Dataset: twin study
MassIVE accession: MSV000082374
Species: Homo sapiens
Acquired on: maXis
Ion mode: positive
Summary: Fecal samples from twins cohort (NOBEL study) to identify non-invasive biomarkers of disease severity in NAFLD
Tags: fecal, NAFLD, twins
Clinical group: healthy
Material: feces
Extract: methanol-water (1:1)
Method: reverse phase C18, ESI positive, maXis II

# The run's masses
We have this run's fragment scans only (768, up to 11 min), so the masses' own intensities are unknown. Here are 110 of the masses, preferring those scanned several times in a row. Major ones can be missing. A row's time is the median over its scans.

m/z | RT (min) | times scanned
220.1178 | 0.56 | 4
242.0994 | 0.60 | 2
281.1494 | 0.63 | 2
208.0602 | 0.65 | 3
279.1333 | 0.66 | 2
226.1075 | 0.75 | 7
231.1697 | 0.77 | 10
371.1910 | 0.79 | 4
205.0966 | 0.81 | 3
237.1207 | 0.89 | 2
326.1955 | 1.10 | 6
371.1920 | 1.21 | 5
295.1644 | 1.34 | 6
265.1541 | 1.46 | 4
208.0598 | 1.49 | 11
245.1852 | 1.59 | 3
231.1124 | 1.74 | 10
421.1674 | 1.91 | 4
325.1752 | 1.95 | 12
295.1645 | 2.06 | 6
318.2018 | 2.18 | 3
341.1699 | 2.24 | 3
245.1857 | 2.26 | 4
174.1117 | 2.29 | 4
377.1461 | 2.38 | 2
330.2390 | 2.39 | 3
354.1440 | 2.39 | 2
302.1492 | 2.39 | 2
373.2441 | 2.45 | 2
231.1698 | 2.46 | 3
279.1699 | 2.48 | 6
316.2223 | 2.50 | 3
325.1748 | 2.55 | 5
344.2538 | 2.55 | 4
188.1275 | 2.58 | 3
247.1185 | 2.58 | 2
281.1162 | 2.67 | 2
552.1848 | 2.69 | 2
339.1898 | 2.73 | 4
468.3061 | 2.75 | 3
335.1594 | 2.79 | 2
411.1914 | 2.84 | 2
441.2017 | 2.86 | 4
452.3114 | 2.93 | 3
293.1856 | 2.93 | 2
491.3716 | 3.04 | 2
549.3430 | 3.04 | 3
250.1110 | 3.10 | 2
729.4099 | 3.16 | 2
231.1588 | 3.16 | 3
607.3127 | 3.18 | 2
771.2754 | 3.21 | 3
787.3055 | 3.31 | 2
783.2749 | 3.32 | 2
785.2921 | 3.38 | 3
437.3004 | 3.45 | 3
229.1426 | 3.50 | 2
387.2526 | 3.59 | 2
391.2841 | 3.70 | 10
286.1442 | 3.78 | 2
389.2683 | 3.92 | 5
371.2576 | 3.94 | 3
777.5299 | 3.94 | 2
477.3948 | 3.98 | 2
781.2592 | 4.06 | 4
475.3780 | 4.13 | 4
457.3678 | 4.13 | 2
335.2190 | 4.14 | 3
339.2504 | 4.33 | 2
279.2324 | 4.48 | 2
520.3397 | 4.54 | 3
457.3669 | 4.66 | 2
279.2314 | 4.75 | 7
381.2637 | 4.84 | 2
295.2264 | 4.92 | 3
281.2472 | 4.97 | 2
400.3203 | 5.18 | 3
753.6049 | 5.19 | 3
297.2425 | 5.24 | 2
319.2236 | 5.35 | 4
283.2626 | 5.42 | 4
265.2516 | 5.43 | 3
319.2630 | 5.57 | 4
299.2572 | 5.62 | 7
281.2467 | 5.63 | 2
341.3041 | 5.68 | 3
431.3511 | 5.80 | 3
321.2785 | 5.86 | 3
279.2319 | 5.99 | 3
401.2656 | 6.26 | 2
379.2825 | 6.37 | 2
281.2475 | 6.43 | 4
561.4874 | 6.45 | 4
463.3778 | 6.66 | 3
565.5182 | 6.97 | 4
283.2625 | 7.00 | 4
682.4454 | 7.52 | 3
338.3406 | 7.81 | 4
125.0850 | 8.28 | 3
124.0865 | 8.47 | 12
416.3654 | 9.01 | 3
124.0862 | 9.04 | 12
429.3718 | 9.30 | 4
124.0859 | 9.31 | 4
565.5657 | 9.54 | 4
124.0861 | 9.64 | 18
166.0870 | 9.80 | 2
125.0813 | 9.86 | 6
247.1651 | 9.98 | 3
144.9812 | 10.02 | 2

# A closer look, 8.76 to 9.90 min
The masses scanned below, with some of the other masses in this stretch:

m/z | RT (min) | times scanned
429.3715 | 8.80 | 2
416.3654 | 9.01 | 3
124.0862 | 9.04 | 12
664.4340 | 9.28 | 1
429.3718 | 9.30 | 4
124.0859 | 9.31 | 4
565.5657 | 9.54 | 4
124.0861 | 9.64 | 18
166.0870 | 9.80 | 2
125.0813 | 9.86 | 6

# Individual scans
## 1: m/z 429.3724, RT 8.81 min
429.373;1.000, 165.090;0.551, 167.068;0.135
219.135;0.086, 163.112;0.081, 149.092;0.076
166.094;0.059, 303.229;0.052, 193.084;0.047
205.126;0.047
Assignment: Ion formula probably C29H49O2+. Estimated probability 0.81.
Peaks: 163.112 C11H15O+; 165.090 C10H13O2+; 429.373 C29H49O2+ precursor

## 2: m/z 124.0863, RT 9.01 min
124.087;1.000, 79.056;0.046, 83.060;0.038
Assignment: The ion is C6H10N3+. A better scan would help confirm this.

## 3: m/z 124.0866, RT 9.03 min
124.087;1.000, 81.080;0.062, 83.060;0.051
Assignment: The ion is C6H10N3+. A better scan would help confirm this.

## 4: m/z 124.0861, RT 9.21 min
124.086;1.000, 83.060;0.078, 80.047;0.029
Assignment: The ion is C6H10N3+. A better scan would help confirm this. Estimated probability 0.97.
Peaks: 83.060 C4H7N2+; 124.086 C6H10N3+ precursor

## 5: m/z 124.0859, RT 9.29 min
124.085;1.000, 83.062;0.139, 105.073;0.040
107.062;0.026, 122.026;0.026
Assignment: The ion is C6H10N3+. A better scan would help confirm this.

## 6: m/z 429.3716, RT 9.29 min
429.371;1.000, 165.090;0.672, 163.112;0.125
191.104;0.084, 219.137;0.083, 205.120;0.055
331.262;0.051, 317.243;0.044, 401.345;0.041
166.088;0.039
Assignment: C29H49O2+; most likely C29H48O2 as [M+H]+. No structure assigned. Estimated probability 0.71.
Peaks: 163.112 C11H15O+; 165.090 C10H13O2+; 219.137 C14H19O2+; 331.262 C22H35O2+; 429.371 C29H49O2+ precursor

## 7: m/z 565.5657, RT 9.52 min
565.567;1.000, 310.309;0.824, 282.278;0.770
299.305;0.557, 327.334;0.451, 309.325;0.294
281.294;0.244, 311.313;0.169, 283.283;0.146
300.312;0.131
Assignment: Likely N-[2-(hexadecanoylamino)ethyl]octadecanamide, CCCCCCCCCCCCCCCCCC(=O)NCCNC(=O)CCCCCCCCCCCCCCC or a close isomer (C36H72N2O2, [M+H]+). Estimated probability 0.72.
Peaks: 281.294 C18H37N2+; 282.278 C18H36NO+; 299.305 C18H39N2O+; 309.325 C20H41N2+; 310.309 C20H40NO+; 327.334 C20H43N2O+; 565.567 C36H73N2O2+ precursor

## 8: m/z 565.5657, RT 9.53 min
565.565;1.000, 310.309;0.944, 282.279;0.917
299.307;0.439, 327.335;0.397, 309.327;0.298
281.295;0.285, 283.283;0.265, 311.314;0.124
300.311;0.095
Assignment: Likely N-[2-(hexadecanoylamino)ethyl]octadecanamide, CCCCCCCCCCCCCCCCCC(=O)NCCNC(=O)CCCCCCCCCCCCCCC or a close isomer (C36H72N2O2, [M+H]+). Estimated probability 0.72.
Peaks: 281.295 C18H37N2+; 282.279 C18H36NO+; 299.307 C18H39N2O+; 309.327 C20H41N2+; 310.309 C20H40NO+; 327.335 C20H43N2O+; 565.565 C36H73N2O2+ precursor

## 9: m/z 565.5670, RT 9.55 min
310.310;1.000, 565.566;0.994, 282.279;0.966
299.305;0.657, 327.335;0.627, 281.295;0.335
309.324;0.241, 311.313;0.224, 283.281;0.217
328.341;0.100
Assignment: Likely N-[2-(hexadecanoylamino)ethyl]octadecanamide, CCCCCCCCCCCCCCCCCC(=O)NCCNC(=O)CCCCCCCCCCCCCCC or a close isomer (C36H72N2O2, [M+H]+). Estimated probability 0.73. Likely class: Fatty Acyls.
Peaks: 281.295 C18H37N2+; 282.279 C18H36NO+; 299.305 C18H39N2O+; 309.324 C20H41N2+; 310.310 C20H40NO+; 327.335 C20H43N2O+; 565.566 C36H73N2O2+ precursor

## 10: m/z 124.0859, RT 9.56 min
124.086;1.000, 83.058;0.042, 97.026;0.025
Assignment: The ion is C6H10N3+. A better scan would help confirm this.

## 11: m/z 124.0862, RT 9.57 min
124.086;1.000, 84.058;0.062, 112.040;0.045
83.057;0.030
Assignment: The ion is C6H10N3+.

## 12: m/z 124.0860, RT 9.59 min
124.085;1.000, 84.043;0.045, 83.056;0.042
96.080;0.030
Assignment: Ion formula probably C6H10N3+.

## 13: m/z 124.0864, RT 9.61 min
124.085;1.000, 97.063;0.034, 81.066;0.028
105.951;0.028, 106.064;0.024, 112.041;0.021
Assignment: C6H10N3+; most likely C6H9N3 as [M+H]+. No structure assigned.

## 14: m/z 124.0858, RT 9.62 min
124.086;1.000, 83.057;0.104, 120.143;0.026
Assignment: The ion is C6H10N3+. A better scan would help confirm this.

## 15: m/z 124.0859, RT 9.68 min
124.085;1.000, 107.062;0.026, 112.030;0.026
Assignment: The ion is C6H10N3+. A better scan would help confirm this.

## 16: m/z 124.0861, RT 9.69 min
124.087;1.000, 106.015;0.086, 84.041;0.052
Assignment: The ion is C6H10N3+. A better scan would help confirm this.

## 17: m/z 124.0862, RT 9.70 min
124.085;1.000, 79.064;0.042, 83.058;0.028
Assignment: The ion is C6H10N3+. A better scan would help confirm this.

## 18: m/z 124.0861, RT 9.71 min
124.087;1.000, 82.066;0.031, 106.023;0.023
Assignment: Tentatively 2-amino-4,6-dimethylpyrimidine, Cc1cc(C)nc(N)n1 (C6H9N3, [M+H]+). A better scan would help confirm this. Estimated probability 0.53.
Structure candidates for C6H9N3 [M+H]+, most likely first: 2-amino-4,6-dimethylpyrimidine, Cc1cc(C)nc(N)n1 53%; 2,5-dimethylpyrimidin-4-amine, Cc1ncc(C)c(N)n1 3%; not listed 44%
Peaks: 82.066 C5H8N+; 124.087 C6H10N3+ precursor

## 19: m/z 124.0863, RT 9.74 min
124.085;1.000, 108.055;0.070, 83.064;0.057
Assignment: C6H10N3+; most likely C6H9N3 as [M+H]+. No structure assigned. A better scan would help confirm this. Estimated probability 0.91.
Structure candidates for C6H9N3 [M+H]+, most likely first: 2-amino-4,6-dimethylpyrimidine, Cc1cc(C)nc(N)n1 45%; 2,5-dimethylpyrimidin-4-amine, Cc1ncc(C)c(N)n1 6%; 5-methyl-6-methylidene-1H-pyrimidin-2-amine, C=C1NC(N)=NC=C1C 4%; not listed 45%
Peaks: 108.055 C5H6N3+; 124.085 C6H10N3+ precursor

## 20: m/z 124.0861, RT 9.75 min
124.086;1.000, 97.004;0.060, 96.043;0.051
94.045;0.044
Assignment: Ion formula probably C6H10N3+.

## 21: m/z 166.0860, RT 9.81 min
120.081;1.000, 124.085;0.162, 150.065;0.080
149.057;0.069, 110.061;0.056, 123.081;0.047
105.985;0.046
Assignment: C9H12NO2+; most likely C9H11NO2 as [M+H]+. No structure assigned. Estimated probability 0.99.
Structure candidates for C9H11NO2 [M+H]+, most likely first: Phenylalanine, NC(Cc1ccccc1)C(=O)O 47%; not listed 53%
Peaks: 110.061 C6H8NO+; 120.081 C8H10N+

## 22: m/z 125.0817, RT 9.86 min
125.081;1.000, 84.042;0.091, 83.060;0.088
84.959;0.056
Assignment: C5H9N4+; most likely C5H8N4 as [M+H]+. No structure assigned. Estimated probability 0.91.
Peaks: 83.060 C4H7N2+; 125.081 C5H9N4+ precursor

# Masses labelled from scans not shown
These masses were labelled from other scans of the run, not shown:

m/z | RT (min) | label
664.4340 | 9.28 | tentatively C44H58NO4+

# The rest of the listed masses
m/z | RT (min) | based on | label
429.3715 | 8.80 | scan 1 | tentatively C29H49O2+
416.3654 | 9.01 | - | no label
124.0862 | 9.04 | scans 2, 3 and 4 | probably C6H10N3+
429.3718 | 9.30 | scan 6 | probably C29H48O2 [M+H]+
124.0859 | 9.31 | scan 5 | probably C6H10N3+
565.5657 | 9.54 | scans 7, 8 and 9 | likely N-[2-(hexadecanoylamino)ethyl]octadecanamide or an isomer, C36H72N2O2 [M+H]+, usually a lab contaminant
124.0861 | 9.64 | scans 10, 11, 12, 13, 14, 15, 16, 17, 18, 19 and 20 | tentatively 2-amino-4,6-dimethylpyrimidine, C6H9N3 [M+H]+
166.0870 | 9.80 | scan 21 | probably C9H11NO2 [M+H]+
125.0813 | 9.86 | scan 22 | probably C5H8N4 [M+H]+